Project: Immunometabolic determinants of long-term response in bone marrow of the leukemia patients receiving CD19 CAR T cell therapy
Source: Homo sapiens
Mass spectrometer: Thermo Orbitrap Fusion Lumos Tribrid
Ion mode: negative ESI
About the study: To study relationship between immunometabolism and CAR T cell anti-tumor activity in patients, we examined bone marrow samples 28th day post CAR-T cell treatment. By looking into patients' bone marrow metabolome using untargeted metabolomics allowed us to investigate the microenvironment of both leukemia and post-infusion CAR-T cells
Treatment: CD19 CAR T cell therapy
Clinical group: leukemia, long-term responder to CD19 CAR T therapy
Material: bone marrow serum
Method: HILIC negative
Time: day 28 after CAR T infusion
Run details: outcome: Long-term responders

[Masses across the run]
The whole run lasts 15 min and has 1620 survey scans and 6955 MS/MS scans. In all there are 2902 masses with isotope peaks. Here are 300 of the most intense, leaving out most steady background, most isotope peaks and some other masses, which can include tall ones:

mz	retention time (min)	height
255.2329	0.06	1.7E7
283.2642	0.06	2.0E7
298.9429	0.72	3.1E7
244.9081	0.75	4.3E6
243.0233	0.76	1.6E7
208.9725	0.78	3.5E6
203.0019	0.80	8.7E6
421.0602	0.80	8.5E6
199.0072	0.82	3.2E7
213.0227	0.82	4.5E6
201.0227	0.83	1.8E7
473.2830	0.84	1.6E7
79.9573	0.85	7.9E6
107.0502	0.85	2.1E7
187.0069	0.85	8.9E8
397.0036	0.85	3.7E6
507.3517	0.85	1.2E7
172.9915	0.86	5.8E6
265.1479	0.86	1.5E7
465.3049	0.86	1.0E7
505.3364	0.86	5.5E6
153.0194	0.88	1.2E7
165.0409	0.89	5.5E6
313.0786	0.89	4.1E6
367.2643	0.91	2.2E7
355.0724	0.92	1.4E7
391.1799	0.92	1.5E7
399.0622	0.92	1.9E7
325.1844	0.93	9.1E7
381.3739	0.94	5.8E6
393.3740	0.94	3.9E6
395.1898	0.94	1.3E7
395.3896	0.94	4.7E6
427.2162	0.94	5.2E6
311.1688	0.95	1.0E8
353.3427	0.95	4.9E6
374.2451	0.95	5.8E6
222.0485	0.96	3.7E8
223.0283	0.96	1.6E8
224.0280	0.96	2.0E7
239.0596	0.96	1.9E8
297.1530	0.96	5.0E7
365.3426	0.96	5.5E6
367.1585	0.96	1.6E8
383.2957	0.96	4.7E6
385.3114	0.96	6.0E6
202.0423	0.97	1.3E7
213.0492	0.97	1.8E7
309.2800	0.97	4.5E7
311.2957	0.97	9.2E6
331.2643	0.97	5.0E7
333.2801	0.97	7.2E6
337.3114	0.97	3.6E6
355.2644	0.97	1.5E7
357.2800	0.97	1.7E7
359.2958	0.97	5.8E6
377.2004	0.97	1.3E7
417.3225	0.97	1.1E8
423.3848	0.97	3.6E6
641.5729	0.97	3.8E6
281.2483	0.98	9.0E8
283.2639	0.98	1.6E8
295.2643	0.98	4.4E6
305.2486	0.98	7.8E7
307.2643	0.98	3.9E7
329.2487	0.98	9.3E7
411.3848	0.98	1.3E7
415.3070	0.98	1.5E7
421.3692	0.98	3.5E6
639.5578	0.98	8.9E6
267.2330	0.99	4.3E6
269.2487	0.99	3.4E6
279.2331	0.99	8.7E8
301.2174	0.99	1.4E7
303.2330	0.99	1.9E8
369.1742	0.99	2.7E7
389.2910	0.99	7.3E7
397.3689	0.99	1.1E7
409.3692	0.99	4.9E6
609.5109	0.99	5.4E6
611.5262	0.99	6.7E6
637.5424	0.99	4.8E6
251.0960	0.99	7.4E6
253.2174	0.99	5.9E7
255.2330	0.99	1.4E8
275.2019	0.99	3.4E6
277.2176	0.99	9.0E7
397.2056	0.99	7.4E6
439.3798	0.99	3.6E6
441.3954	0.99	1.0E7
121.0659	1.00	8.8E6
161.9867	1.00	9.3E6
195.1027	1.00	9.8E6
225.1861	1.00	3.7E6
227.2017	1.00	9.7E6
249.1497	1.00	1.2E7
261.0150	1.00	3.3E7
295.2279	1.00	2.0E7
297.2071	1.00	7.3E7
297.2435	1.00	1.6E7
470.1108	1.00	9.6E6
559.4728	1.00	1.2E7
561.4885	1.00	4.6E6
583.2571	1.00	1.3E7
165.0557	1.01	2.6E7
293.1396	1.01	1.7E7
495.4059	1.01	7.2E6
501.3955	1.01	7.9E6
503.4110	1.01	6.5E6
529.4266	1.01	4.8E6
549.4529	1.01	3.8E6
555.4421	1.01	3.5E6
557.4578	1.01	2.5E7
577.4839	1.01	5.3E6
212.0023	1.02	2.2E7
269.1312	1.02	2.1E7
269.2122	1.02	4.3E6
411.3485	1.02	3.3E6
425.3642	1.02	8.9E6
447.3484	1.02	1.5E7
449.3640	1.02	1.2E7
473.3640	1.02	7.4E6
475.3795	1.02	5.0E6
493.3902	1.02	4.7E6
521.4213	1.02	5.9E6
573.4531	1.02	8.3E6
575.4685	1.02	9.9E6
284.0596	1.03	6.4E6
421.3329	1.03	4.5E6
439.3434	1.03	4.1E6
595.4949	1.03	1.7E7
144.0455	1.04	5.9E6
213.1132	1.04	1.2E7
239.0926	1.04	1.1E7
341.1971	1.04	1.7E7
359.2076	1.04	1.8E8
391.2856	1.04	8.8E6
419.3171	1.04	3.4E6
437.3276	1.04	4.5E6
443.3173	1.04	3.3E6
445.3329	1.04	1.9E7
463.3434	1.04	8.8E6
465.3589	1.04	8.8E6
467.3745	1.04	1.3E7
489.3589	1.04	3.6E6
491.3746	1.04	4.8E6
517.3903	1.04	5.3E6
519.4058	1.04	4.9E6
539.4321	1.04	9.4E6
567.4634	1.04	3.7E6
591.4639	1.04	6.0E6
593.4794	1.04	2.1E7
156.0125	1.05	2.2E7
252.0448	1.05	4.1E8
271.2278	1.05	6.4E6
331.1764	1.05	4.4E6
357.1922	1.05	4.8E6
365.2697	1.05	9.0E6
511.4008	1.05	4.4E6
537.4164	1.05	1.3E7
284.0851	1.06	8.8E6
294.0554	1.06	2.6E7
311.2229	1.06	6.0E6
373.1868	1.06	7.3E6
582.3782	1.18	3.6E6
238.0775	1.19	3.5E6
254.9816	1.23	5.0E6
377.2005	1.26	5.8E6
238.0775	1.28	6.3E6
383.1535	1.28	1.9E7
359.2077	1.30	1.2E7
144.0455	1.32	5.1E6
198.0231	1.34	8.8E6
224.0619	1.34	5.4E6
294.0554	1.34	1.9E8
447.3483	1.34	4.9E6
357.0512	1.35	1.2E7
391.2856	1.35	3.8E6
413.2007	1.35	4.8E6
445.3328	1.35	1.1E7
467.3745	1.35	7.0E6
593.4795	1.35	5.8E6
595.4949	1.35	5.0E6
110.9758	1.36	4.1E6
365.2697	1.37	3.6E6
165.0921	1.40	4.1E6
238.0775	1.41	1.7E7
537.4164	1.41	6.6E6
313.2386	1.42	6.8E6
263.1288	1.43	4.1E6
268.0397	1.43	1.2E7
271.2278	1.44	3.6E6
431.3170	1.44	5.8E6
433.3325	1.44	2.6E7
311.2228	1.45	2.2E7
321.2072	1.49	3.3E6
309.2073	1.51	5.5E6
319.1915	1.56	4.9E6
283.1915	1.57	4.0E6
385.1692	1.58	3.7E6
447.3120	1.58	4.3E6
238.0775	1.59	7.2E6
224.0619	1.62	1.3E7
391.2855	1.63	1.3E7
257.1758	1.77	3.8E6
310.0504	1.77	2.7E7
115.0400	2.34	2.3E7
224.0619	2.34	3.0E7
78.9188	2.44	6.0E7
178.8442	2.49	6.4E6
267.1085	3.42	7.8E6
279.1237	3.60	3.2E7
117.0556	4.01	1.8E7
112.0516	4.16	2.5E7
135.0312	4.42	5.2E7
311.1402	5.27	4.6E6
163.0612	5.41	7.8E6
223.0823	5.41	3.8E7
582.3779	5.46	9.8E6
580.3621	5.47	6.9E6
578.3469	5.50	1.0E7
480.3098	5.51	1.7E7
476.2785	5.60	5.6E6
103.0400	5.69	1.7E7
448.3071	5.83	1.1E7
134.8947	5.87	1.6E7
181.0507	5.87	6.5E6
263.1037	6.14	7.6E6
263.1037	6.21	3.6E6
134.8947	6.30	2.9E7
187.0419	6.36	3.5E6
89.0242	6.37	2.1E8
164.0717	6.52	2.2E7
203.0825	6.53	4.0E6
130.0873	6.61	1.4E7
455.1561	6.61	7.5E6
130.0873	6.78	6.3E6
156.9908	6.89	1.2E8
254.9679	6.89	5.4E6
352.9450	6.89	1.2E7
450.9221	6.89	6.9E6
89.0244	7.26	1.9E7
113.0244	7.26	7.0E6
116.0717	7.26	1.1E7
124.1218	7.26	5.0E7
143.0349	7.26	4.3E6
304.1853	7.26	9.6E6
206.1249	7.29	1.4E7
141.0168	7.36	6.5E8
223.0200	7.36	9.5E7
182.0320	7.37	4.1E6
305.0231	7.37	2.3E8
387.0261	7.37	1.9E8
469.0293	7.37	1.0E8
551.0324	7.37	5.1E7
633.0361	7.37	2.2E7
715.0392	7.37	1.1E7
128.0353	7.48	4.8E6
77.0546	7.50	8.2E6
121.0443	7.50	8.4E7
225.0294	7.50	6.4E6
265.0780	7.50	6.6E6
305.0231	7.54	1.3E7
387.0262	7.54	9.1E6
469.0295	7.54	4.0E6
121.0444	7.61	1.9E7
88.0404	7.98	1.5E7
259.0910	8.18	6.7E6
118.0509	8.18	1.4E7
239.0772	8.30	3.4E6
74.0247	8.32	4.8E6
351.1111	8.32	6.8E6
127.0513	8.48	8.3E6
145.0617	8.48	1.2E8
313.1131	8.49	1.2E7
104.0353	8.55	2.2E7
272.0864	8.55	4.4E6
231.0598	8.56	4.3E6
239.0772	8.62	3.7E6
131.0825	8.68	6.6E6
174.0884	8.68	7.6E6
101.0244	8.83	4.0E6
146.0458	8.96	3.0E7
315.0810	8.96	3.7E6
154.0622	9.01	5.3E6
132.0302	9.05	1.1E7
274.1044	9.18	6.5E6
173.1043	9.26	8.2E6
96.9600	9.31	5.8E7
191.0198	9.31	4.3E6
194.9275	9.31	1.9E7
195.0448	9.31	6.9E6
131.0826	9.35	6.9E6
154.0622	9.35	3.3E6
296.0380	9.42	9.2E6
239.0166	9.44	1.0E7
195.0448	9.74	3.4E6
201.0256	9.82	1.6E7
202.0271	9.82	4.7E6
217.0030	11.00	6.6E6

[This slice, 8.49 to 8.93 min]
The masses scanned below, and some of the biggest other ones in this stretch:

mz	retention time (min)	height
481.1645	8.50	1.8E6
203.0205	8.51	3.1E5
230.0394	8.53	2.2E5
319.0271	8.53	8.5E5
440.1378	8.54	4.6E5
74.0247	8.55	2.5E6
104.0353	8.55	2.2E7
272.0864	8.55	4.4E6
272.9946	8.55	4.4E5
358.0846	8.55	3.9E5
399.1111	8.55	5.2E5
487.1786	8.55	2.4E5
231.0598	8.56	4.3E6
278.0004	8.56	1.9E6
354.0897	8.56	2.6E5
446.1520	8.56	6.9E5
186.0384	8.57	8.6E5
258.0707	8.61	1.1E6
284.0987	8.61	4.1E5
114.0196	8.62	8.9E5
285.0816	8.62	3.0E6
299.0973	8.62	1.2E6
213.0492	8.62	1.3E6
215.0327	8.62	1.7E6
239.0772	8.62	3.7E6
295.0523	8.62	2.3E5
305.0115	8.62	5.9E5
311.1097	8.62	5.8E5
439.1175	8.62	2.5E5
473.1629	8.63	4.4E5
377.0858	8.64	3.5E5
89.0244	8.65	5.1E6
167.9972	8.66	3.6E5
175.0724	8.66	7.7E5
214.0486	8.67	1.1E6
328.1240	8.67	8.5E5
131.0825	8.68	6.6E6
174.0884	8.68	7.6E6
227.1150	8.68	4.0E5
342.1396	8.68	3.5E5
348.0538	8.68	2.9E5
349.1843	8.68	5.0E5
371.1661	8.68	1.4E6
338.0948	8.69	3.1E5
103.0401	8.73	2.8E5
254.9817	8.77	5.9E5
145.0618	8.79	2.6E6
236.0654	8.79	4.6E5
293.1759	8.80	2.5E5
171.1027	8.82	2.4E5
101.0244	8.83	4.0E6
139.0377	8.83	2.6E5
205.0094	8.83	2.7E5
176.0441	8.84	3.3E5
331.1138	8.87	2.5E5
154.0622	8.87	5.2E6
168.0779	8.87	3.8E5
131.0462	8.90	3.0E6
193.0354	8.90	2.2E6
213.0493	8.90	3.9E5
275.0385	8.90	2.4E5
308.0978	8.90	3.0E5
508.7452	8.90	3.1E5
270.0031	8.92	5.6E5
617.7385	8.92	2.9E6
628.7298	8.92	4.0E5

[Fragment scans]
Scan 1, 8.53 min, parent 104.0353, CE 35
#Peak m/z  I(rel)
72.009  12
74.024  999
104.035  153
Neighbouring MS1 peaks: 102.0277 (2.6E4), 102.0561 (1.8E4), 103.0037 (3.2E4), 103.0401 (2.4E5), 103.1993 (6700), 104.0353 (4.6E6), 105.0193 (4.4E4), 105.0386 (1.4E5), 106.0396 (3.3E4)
[M-H]- of C3H7NO3: SERINE, NC(CO)C(=O)O. Estimated probability 0.91.
Candidates for C3H7NO3 [M-H]-, with the chance of each:
- 91% SERINE, NC(CO)C(=O)O
- 9% other
Assigned peaks:
- m/z 104.035 C3H6NO3- (precursor)
- m/z 74.024 C2H4NO2- glycinate

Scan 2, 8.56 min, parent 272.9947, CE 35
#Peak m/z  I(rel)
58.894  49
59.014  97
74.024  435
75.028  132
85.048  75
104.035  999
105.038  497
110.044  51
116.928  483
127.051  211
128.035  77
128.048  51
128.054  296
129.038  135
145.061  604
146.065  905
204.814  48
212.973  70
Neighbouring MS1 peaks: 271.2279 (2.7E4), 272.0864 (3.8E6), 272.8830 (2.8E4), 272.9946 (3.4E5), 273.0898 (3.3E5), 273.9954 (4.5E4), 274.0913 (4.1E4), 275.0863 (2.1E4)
By mass alone: 59.014 C2H3O2-. The spectrum may be mixed.

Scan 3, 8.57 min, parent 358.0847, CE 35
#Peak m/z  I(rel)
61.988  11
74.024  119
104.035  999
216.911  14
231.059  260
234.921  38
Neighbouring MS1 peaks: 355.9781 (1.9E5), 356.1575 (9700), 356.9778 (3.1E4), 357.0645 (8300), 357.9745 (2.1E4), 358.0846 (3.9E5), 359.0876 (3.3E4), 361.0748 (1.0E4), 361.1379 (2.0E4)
By mass alone: 104.035 C3H6NO3-, 74.024 C2H4NO2-.

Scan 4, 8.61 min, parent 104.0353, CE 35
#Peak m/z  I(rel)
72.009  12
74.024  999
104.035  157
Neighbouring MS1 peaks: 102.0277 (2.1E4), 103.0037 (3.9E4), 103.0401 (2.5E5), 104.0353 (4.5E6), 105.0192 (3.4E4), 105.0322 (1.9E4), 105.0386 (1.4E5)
[M-H]- of C3H7NO3: SERINE, NC(CO)C(=O)O. Estimated probability 0.91.
Candidates for C3H7NO3 [M-H]-, with the chance of each:
- 91% SERINE, NC(CO)C(=O)O
- 9% other
Assigned peaks:
- m/z 104.035 C3H6NO3- (precursor)
- m/z 74.024 C2H4NO2- glycinate

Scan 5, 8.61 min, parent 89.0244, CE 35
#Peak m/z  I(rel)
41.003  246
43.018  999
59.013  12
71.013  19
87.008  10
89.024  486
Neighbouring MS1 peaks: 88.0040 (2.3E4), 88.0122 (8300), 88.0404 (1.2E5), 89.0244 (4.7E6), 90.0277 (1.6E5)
Composition C3H5O3-; not identified further. Estimated probability 1.00.
Assigned peaks:
- m/z 89.024 C3H5O3- (precursor)
- m/z 43.018 C2H3O- (loss of CH2O2)
- m/z 41.003 C2HO- (loss of CH4O2)

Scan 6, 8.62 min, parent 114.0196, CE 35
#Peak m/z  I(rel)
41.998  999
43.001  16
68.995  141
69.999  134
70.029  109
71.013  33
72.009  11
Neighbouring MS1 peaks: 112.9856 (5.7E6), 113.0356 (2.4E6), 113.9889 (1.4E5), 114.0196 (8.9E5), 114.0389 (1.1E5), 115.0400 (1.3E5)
Composition C4H4NO3-; not identified further. Estimated probability 0.99.
Assigned peaks:
- m/z 70.029 C3H4NO- (loss of CO2)
- m/z 41.998 CNO- (loss of C3H4O2)

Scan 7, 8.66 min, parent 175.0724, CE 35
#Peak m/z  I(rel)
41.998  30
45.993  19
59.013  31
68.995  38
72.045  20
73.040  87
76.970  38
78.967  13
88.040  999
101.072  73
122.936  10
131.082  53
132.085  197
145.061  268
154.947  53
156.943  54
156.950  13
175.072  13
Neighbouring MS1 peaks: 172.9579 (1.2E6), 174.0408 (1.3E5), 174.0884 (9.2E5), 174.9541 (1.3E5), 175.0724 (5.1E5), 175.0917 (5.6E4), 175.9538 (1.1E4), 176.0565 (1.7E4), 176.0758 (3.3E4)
Ion C6H11N2O4-, likely [M-H]- of C6H12N2O4; structure open. Estimated probability 0.99. Class: Carboxylic acids and derivatives.
Candidates for C6H12N2O4 [M-H]-, with the chance of each:
- 47% H-ser-ala-oh, CC(NC(=O)C(N)CO)C(=O)O
- 53% other
Assigned peaks:
- m/z 175.072 C6H11N2O4- (precursor)
- m/z 145.061 C5H9N2O3- (loss of CH2O)
- m/z 131.082 C5H11N2O2- (loss of CO2)
- m/z 101.072 C4H9N2O- (loss of C2H2O3)
- m/z 88.040 C3H6NO2- (loss of C3H5NO2)
- m/z 73.040 C2H5N2O-

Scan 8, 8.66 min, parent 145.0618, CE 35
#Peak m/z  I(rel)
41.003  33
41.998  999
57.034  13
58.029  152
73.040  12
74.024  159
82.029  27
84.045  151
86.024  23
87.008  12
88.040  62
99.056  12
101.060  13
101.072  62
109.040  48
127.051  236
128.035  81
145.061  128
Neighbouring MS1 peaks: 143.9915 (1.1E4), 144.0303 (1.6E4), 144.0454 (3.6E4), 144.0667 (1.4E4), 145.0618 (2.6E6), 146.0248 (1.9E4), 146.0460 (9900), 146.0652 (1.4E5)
Neutral formula C5H10N2O3 ([M-H]-); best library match Glutamine, SMILES N=C(O)CCC(N)C(=O)O.
Assigned peaks:
- m/z 145.061 C5H9N2O3- (precursor)
- m/z 128.035 C5H6NO3- (loss of NH3)
- m/z 127.051 C5H7N2O2- (loss of H2O)
- m/z 109.040 C5H5N2O- (loss of 2 H2O)
- m/z 101.072 C4H9N2O- (loss of CO2)
- m/z 99.056 C4H7N2O- (loss of CH2O2)
- m/z 86.024 C3H4NO2- (loss of C2H5NO)
- m/z 84.045 C4H6NO- (loss of CH3NO2)
- m/z 82.029 C4H4NO- (loss of CH5NO2)
- m/z 74.024 C2H4NO2- glycinate
- m/z 58.029 C2H4NO- (loss of C3H5NO2)
- m/z 41.998 CNO-

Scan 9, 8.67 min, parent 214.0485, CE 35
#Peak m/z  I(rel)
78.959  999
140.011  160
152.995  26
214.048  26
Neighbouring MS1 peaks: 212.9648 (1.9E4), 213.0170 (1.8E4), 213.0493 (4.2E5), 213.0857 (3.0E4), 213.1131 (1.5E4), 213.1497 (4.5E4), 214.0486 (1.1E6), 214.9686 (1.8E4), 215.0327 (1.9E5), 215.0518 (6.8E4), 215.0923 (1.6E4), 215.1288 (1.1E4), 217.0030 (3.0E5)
Composition C5H13NO6P-; not identified further. Estimated probability 1.00. Class: Glycerophospholipids.
Assigned peaks:
- m/z 214.048 C5H13NO6P- (precursor)
- m/z 140.011 C2H7NO4P- (loss of C3H6O2)
- m/z 78.959 O3P-

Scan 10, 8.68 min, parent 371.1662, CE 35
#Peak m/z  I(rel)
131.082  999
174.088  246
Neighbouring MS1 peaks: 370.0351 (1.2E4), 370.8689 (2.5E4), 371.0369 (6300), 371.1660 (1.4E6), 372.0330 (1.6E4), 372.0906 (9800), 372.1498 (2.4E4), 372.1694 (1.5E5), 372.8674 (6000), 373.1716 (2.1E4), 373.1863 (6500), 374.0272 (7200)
Composition C12H24N6NaO6-; not identified further. Another ion of the same compound would help confirm this. Estimated probability 0.98.
Assigned peaks:
- m/z 174.088 C6H12N3O3-
- m/z 131.082 C5H11N2O2-

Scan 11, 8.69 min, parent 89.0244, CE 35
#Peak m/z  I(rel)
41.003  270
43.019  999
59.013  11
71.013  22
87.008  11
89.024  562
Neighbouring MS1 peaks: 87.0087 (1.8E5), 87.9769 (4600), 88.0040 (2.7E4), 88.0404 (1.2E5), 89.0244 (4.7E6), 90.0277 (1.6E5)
Composition C3H5O3-; not identified further. Estimated probability 1.00.
Assigned peaks:
- m/z 89.024 C3H5O3- (precursor)
- m/z 43.019 C2H3O- (loss of CH2O2)
- m/z 41.003 C2HO- (loss of CH4O2)

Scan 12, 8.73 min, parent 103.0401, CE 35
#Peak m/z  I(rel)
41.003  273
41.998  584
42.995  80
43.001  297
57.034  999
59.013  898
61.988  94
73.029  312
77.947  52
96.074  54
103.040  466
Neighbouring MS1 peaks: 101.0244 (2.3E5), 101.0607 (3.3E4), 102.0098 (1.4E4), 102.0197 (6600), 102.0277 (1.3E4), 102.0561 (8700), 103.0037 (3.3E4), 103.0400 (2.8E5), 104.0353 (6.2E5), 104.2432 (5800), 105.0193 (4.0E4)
Composition C4H7O3-; not identified further. Estimated probability 1.00.
Assigned peaks:
- m/z 103.040 C4H7O3- (precursor)
- m/z 73.029 C3H5O2- (loss of CH2O)
- m/z 59.013 C2H3O2- (loss of C2H4O)
- m/z 57.034 C3H5O- (loss of CH2O2)
- m/z 41.003 C2HO- (loss of C2H6O2)

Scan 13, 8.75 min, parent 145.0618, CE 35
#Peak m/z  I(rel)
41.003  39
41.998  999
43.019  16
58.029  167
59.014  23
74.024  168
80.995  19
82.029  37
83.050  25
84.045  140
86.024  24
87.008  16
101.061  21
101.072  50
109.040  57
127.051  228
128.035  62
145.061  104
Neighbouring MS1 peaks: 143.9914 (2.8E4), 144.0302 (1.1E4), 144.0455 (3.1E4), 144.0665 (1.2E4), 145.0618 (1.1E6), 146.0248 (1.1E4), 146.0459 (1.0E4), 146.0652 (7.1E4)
C5H10N2O3, seen as [M-H]-. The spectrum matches Glutamine, N=C(O)CCC(N)C(=O)O (MSI level 2).
Assigned peaks:
- m/z 145.061 C5H9N2O3- (precursor)
- m/z 128.035 C5H6NO3- (loss of NH3)
- m/z 127.051 C5H7N2O2- (loss of H2O)
- m/z 109.040 C5H5N2O- (loss of 2 H2O)
- m/z 101.072 C4H9N2O- (loss of CO2)
- m/z 86.024 C3H4NO2- (loss of C2H5NO)
- m/z 84.045 C4H6NO- (loss of CH3NO2)
- m/z 82.029 C4H4NO- (loss of CH5NO2)
- m/z 74.024 C2H4NO2- glycinate
- m/z 58.029 C2H4NO- (loss of C3H5NO2)
- m/z 41.998 CNO-

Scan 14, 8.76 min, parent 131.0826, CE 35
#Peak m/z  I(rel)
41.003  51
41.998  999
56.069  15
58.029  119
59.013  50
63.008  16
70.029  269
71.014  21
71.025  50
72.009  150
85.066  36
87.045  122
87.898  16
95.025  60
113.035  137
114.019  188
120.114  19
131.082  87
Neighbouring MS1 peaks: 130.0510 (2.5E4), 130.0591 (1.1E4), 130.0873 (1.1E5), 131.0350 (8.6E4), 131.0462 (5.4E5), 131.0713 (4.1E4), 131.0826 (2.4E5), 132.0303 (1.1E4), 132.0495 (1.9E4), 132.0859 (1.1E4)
Composition C5H11N2O2-; not identified further. Estimated probability 0.99.
Assigned peaks:
- m/z 131.082 C5H11N2O2- (precursor)
- m/z 87.045 C4H7O2- (loss of CH4N2)
- m/z 72.009 C2H2NO2- (loss of C3H9N)
- m/z 71.025 C2H3N2O- (loss of C3H8O)
- m/z 70.029 C3H4NO- (loss of C2H7NO)
- m/z 59.013 C2H3O2- (loss of C3H8N2)
- m/z 58.029 C2H4NO- (loss of C3H7NO)
- m/z 41.998 CNO- (loss of C4H11NO)
- m/z 41.003 C2HO- (loss of C3H10N2O)

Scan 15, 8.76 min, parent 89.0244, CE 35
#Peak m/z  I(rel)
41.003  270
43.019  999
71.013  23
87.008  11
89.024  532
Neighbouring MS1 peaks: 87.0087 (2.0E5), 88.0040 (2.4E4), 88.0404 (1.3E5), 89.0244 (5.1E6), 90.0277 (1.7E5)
Composition C3H5O3-; not identified further. May be an in-source fragment. Estimated probability 1.00.
Assigned peaks:
- m/z 89.024 C3H5O3- (precursor)
- m/z 43.019 C2H3O- (loss of CH2O2)
- m/z 41.003 C2HO- (loss of CH4O2)

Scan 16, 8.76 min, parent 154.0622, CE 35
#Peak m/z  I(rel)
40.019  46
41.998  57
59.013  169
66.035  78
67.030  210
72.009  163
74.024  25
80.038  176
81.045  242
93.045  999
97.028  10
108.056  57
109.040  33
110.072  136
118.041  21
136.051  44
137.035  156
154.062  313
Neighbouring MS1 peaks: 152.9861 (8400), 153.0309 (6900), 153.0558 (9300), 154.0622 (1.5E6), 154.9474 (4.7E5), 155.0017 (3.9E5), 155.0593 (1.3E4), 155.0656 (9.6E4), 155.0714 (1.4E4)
Level 2: histidine | C6H9N3O2 | [M-H]- | NC(Cc1cnc[nH]1)C(=O)O.
Assigned peaks:
- m/z 154.062 C6H8N3O2- (precursor)
- m/z 137.035 C6H5N2O2- (loss of NH3)
- m/z 136.051 C6H6N3O- (loss of H2O)
- m/z 118.041 C6H4N3- (loss of 2 H2O)
- m/z 110.072 C5H8N3- (loss of CO2)
- m/z 109.040 C5H5N2O- (loss of CH3NO)
- m/z 108.056 C5H6N3- (loss of CH2O2)
- m/z 93.045 C5H5N2- (loss of CH3NO2)
- m/z 81.045 C4H5N2- from *Cc1cnc[nH]1
- m/z 80.038 C4H4N2-•
- m/z 74.024 C2H4NO2- glycinate
- m/z 72.009 C2H2NO2- (loss of C4H6N2)
- m/z 67.030 C3H3N2- (loss of C3H5NO2)
- m/z 66.035 C4H4N- (loss of C2H4N2O2)

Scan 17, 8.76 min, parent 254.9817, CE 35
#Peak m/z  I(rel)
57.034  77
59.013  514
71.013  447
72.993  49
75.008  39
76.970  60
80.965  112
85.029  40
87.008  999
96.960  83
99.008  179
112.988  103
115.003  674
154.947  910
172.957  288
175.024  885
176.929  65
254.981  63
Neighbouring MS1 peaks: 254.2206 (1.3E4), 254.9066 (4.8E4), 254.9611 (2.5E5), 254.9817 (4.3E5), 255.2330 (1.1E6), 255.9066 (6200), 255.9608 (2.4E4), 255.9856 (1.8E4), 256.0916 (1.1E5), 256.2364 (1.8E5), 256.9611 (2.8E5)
Ion C6H7O9S-, likely [M-H]- of C6H8O9S; structure open. Estimated probability 0.99.
Candidates for C6H8O9S [M-H]-, with the chance of each:
- 11% Ascorbic acid 3-sulfate, O=C1OC(C(O)CO)C(OS(=O)(=O)O)=C1O
- 11% ascorbic acid 2-sulfate, O=C1OC(C(O)CO)C(O)=C1OS(=O)(=O)O
- 78% other
Assigned peaks:
- m/z 254.981 C6H7O9S- (precursor)
- m/z 175.024 C6H7O6- (loss of SO3)
- m/z 115.003 C4H3O4-
- m/z 112.988 C4HO4-
- m/z 99.008 C4H3O3-
- m/z 96.960 HO4S-
- m/z 87.008 C3H3O3-
- m/z 85.029 C4H5O2-
- m/z 80.965 HO3S-
- m/z 76.970 CHO2S-
- m/z 72.993 C2HO3-
- m/z 71.013 C3H3O2-
- m/z 59.013 C2H3O2-
- m/z 57.034 C3H5O-

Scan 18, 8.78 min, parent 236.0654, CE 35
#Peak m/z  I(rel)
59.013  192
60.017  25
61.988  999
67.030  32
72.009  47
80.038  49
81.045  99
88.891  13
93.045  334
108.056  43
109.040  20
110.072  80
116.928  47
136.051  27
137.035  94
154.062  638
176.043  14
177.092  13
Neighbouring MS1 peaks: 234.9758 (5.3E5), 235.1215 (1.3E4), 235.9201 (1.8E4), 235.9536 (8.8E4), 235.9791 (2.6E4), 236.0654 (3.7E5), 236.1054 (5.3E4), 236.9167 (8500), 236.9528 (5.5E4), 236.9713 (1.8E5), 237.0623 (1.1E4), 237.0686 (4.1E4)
Composition C8H11N3NaO4-; not identified further. Another ion of the same compound would help confirm this. Estimated probability 0.91.
Assigned peaks:
- m/z 154.062 C6H8N3O2- (loss of C2H3NaO2)
- m/z 137.035 C6H5N2O2- (loss of C2H6NNaO2)
- m/z 110.072 C5H8N3-
- m/z 108.056 C5H6N3-
- m/z 93.045 C5H5N2-
- m/z 81.045 C4H5N2-
- m/z 72.009 C2H2NO2-
- m/z 59.013 C2H3O2-

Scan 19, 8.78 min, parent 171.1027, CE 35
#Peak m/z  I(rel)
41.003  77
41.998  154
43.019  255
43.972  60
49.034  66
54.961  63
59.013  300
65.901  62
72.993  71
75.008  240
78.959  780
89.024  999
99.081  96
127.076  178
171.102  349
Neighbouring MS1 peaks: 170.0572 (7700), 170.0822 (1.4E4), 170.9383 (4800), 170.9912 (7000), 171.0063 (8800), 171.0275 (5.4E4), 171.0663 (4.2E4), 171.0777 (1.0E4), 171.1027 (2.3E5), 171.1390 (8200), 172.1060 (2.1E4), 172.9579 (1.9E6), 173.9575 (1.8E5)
Composition C9H15O3-; not identified further. Estimated probability 1.00.
Assigned peaks:
- m/z 171.102 C9H15O3- (precursor)
- m/z 127.076 C7H11O2- (loss of C2H4O)
- m/z 99.081 C6H11O- (loss of C3H4O2)
- m/z 89.024 C3H5O3- (loss of C6H10)
- m/z 75.008 C2H3O3- (loss of C7H12)
- m/z 72.993 C2HO3- (loss of C7H14)
- m/z 59.013 C2H3O2-
- m/z 43.019 C2H3O-
- m/z 41.003 C2HO-

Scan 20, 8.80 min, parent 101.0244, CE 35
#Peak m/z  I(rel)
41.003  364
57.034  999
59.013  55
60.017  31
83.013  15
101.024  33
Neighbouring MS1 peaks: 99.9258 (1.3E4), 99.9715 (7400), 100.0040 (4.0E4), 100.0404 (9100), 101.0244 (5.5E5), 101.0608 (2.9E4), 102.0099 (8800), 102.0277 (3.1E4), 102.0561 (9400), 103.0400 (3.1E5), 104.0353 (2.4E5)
Composition C4H5O3-; not identified further. Estimated probability 1.00.
Assigned peaks:
- m/z 101.024 C4H5O3- (precursor)
- m/z 59.013 C2H3O2- (loss of C2H2O)
- m/z 57.034 C3H5O- (loss of CO2)
- m/z 41.003 C2HO- (loss of C2H4O2)

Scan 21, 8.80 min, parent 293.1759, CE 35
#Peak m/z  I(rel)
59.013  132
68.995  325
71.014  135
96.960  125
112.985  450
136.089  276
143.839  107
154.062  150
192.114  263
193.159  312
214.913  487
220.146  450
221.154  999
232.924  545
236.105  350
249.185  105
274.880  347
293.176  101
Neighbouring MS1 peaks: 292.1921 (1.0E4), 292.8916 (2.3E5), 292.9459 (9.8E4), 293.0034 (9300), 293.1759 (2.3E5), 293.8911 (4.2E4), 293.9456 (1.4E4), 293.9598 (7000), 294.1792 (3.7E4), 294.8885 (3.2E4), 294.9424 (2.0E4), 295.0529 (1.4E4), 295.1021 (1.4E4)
Ion C17H25O4-, likely [M-H]- of C17H26O4; structure open. Estimated probability 0.93.
Candidates for C17H26O4 [M-H]-, with the chance of each:
- 43% CC(C)(C)C1=CC(O)(CCC(=O)O)C=C(C(C)(C)C)C1=O
- 4% 2-(3,5-ditert-butyl-4-hydroxyphenoxy)propanoic acid, CC(Oc1cc(C(C)(C)C)c(O)c(C(C)(C)C)c1)C(=O)O
- 3% CCOC(=O)C1=CC(O)(C(C)(C)C)C(=O)C(C(C)(C)C)=C1
- 50% other
Assigned peaks:
- m/z 293.176 C17H25O4- (precursor)
- m/z 249.185 C16H25O2- (loss of CO2)
- m/z 236.105 C13H16O4-•
- m/z 221.154 C14H21O2- (loss of C3H4O2)
- m/z 220.146 C14H20O2-•
- m/z 193.159 C13H21O-
- m/z 192.114 C12H16O2-•
- m/z 154.062 C8H10O3-•
- m/z 136.089 C9H12O-•
- m/z 71.014 C3H3O2-
- m/z 59.013 C2H3O2-

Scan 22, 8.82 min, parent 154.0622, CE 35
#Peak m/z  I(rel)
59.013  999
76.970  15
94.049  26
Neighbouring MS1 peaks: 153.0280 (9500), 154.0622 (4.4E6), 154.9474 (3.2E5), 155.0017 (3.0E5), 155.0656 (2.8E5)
Composition C6H8N3O2-; not identified further. Estimated probability 1.00.
Assigned peaks:
- m/z 59.013 C2H3O2- (loss of C4H5N3)

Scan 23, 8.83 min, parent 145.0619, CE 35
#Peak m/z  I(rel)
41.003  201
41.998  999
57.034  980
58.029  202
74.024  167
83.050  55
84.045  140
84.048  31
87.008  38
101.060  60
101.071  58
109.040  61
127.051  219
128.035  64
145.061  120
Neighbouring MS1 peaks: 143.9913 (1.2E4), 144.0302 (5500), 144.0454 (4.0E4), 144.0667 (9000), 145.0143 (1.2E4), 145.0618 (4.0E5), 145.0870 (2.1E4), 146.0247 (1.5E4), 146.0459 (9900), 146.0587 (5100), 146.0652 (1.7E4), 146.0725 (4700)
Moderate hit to Glutamine, N=C(O)CCC(N)C(=O)O; C5H10N2O3 as [M-H]-. The formula is firmer than the structure.
Assigned peaks:
- m/z 145.061 C5H9N2O3- (precursor)
- m/z 128.035 C5H6NO3- (loss of NH3)
- m/z 127.051 C5H7N2O2- (loss of H2O)
- m/z 109.040 C5H5N2O- (loss of 2 H2O)
- m/z 101.071 C4H9N2O- (loss of CO2)
- m/z 84.045 C4H6NO- (loss of CH3NO2)
- m/z 74.024 C2H4NO2- (loss of C3H5NO)
- m/z 58.029 C2H4NO- (loss of C3H5NO2)
- m/z 41.998 CNO-

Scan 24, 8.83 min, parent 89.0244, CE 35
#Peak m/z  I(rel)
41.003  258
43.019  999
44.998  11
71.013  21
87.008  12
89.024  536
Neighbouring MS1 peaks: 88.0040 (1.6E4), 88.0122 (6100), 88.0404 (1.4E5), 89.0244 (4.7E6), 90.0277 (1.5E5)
Composition C3H5O3-; not identified further. May be an in-source fragment. Estimated probability 1.00.
Assigned peaks:
- m/z 89.024 C3H5O3- (precursor)
- m/z 43.019 C2H3O- (loss of CH2O2)
- m/z 41.003 C2HO- (loss of CH4O2)

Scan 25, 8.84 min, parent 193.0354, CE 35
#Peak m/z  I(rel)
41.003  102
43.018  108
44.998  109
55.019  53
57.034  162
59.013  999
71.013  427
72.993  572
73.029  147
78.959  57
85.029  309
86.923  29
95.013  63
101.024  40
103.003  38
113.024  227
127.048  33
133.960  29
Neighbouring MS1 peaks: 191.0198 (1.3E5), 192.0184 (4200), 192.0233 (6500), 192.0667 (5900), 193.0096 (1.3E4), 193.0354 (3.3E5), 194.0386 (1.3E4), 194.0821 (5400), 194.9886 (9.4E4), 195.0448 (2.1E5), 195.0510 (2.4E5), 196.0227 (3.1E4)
Composition C6H9O7-; not identified further. Estimated probability 1.00.
Assigned peaks:
- m/z 113.024 C5H5O3- (loss of CH4O4)
- m/z 101.024 C4H5O3- (loss of C2H4O4)
- m/z 95.013 C5H3O2-
- m/z 85.029 C4H5O2-
- m/z 73.029 C3H5O2-
- m/z 72.993 C2HO3-
- m/z 71.013 C3H3O2-
- m/z 59.013 C2H3O2-
- m/z 57.034 C3H5O-
- m/z 55.019 C3H3O-
- m/z 44.998 CHO2-
- m/z 43.018 C2H3O-
- m/z 41.003 C2HO-

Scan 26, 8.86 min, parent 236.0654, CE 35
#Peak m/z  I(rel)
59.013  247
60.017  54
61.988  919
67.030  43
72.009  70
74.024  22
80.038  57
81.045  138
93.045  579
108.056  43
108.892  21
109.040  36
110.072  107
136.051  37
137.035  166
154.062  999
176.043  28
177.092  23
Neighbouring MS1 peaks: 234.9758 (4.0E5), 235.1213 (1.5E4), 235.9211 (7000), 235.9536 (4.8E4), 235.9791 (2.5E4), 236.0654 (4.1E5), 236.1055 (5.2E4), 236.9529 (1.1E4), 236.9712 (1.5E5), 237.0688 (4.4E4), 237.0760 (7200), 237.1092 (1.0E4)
Composition C8H11N3NaO4-; not identified further. Another ion of the same compound would help confirm this. Estimated probability 0.94.
Assigned peaks:
- m/z 154.062 C6H8N3O2- (loss of C2H3NaO2)
- m/z 137.035 C6H5N2O2- (loss of C2H6NNaO2)
- m/z 110.072 C5H8N3-
- m/z 108.056 C5H6N3-
- m/z 93.045 C5H5N2-
- m/z 81.045 C4H5N2-
- m/z 72.009 C2H2NO2-
- m/z 67.030 C3H3N2-
- m/z 59.013 C2H3O2-

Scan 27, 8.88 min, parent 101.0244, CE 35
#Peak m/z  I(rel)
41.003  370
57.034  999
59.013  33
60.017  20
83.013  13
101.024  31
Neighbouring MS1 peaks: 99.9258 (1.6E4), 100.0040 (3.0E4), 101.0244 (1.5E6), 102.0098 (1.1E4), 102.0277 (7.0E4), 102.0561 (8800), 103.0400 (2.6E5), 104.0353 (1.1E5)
Composition C4H5O3-; not identified further. Estimated probability 1.00.
Assigned peaks:
- m/z 101.024 C4H5O3- (precursor)
- m/z 57.034 C3H5O- (loss of CO2)
- m/z 41.003 C2HO- (loss of C2H4O2)

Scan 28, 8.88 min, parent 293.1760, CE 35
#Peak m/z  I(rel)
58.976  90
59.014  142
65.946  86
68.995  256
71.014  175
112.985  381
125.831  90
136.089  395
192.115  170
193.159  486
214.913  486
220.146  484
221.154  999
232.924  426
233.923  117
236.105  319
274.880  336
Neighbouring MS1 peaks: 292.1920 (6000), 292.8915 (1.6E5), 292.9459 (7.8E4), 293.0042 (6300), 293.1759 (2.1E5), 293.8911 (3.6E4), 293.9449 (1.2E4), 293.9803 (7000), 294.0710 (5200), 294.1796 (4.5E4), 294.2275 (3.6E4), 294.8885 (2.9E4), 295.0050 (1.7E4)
Ion C17H25O4-, likely [M-H]- of C17H26O4; structure open. Estimated probability 0.92.
Candidates for C17H26O4 [M-H]-, with the chance of each:
- 11% CC(C)(C)C1=CC(O)(CCC(=O)O)C=C(C(C)(C)C)C1=O
- 11% 2-(3,5-ditert-butyl-4-hydroxyphenoxy)propanoic acid, CC(Oc1cc(C(C)(C)C)c(O)c(C(C)(C)C)c1)C(=O)O
- 78% other
Assigned peaks:
- m/z 236.105 C13H16O4-•
- m/z 221.154 C14H21O2- (loss of C3H4O2)
- m/z 220.146 C14H20O2-•
- m/z 193.159 C13H21O-
- m/z 192.115 C12H16O2-•
- m/z 136.089 C9H12O-•
- m/z 71.014 C3H3O2-
- m/z 59.014 C2H3O2-

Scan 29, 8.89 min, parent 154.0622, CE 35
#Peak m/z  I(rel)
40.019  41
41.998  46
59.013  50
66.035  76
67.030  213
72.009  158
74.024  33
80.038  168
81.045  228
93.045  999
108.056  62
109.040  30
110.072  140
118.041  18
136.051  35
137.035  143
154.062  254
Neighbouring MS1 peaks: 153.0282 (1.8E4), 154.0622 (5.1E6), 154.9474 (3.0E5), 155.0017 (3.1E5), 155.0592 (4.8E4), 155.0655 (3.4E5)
[M-H]-, C6H9N3O2, NC(Cc1cnc[nH]1)C(=O)O, histidine [level 2].
Assigned peaks:
- m/z 154.062 C6H8N3O2- (precursor)
- m/z 137.035 C6H5N2O2- (loss of NH3)
- m/z 136.051 C6H6N3O- (loss of H2O)
- m/z 118.041 C6H4N3- (loss of 2 H2O)
- m/z 110.072 C5H8N3- (loss of CO2)
- m/z 109.040 C5H5N2O- (loss of CH3NO)
- m/z 108.056 C5H6N3- (loss of CH2O2)
- m/z 93.045 C5H5N2- (loss of CH3NO2)
- m/z 81.045 C4H5N2- from *Cc1cnc[nH]1
- m/z 80.038 C4H4N2-•
- m/z 74.024 C2H4NO2- glycinate
- m/z 72.009 C2H2NO2- (loss of C4H6N2)
- m/z 67.030 C3H3N2- (loss of C3H5NO2)
- m/z 66.035 C4H4N- (loss of C2H4N2O2)

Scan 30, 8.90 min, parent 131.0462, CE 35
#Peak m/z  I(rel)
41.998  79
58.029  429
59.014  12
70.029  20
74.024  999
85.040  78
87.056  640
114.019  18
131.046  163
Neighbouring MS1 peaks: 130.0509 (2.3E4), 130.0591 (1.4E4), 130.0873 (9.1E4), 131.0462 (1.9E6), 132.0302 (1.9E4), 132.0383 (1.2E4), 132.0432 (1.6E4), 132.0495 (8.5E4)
Composition C4H7N2O3-; not identified further. Estimated probability 1.00.
Assigned peaks:
- m/z 131.046 C4H7N2O3- (precursor)
- m/z 87.056 C3H7N2O- (loss of CO2)
- m/z 85.040 C3H5N2O- (loss of CH2O2)
- m/z 74.024 C2H4NO2- (loss of C2H3NO)
- m/z 58.029 C2H4NO- (loss of C2H3NO2)
- m/z 41.998 CNO- (loss of C3H7NO2)

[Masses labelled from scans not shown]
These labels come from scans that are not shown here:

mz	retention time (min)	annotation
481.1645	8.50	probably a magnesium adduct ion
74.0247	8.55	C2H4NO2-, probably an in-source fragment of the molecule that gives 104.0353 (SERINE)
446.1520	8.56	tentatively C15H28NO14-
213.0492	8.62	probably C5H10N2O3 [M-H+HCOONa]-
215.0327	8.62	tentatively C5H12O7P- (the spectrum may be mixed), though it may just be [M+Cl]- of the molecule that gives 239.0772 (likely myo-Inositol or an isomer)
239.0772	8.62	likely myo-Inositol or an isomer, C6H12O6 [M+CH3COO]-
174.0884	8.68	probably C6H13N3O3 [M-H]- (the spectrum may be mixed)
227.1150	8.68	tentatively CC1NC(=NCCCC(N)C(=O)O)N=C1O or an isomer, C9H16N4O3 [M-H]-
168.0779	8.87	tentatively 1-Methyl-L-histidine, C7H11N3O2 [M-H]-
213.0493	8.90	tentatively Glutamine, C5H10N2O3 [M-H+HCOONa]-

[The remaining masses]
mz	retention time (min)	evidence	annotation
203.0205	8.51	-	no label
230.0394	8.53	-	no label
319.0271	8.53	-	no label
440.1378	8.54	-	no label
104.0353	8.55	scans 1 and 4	SERINE, C3H7NO3 [M-H]-
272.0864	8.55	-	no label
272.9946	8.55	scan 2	no label
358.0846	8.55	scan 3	no label
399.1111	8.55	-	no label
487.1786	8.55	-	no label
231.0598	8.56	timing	probably [2M+Na-2H]- of the molecule that gives 104.0353 (SERINE)
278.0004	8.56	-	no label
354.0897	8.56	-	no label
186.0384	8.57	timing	probably [M-H+CH3COONa]- of the molecule that gives 104.0353 (SERINE)
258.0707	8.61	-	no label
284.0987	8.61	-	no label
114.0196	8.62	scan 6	C4H4NO3-
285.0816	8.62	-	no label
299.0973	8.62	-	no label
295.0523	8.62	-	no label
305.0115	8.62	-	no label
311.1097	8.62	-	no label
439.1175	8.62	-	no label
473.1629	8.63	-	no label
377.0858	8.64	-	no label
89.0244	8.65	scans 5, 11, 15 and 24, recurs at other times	C3H5O3- (perhaps background, or a peak's tail)
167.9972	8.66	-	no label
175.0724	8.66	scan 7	probably C6H12N2O4 [M-H]-
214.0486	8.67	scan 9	C5H13NO6P-
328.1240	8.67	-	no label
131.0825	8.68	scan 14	C5H11N2O2-
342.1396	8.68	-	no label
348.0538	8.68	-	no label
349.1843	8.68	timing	probably [2M-H]- of the molecule that gives 174.0884 (C6H13N3O3)
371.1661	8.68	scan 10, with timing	probably [2M+Na-2H]- of the molecule that gives 174.0884 (C6H13N3O3)
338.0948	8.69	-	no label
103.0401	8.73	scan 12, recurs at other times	C4H7O3- (perhaps background, or a peak's tail)
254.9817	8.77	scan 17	probably C6H8O9S [M-H]-
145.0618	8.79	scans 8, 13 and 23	putatively Glutamine, C5H10N2O3 [M-H]-
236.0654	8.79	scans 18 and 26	probably C8H11N3NaO4-
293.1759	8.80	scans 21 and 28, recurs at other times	probably C17H26O4 [M-H]- (perhaps background, or a peak's tail)
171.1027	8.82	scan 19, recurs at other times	C9H15O3- (perhaps background, or a peak's tail)
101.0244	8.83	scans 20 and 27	C4H5O3-
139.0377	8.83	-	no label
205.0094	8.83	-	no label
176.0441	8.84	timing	probably [M+Na-2H]- of the molecule that gives 154.0622 (putatively histidine)
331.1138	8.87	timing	probably [2M+Na-2H]- of the molecule that gives 154.0622 (putatively histidine)
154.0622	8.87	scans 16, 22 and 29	putatively histidine, C6H9N3O2 [M-H]-
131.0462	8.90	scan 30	C4H7N2O3-
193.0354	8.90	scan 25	C6H9O7-
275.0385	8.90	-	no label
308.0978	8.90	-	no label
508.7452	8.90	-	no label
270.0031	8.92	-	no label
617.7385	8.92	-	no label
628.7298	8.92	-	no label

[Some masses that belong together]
- At 8.55 min, 4 masses probably come from one molecule, SERINE (C3H7NO3): 104.0353 [M-H]-, 186.0384 [M-H+CH3COONa]-, 231.0598 [2M+Na-2H]- and 74.0247 fragment.
- At 8.68 min, 3 masses probably come from one molecule, C6H13N3O3: 174.0884 [M-H]-, 349.1843 [2M-H]- and 371.1661 [2M+Na-2H]-.
- At 8.87 min, 3 masses probably come from one molecule, putatively histidine (C6H9N3O2): 154.0622 [M-H]-, 176.0441 [M+Na-2H]- and 331.1138 [2M+Na-2H]-.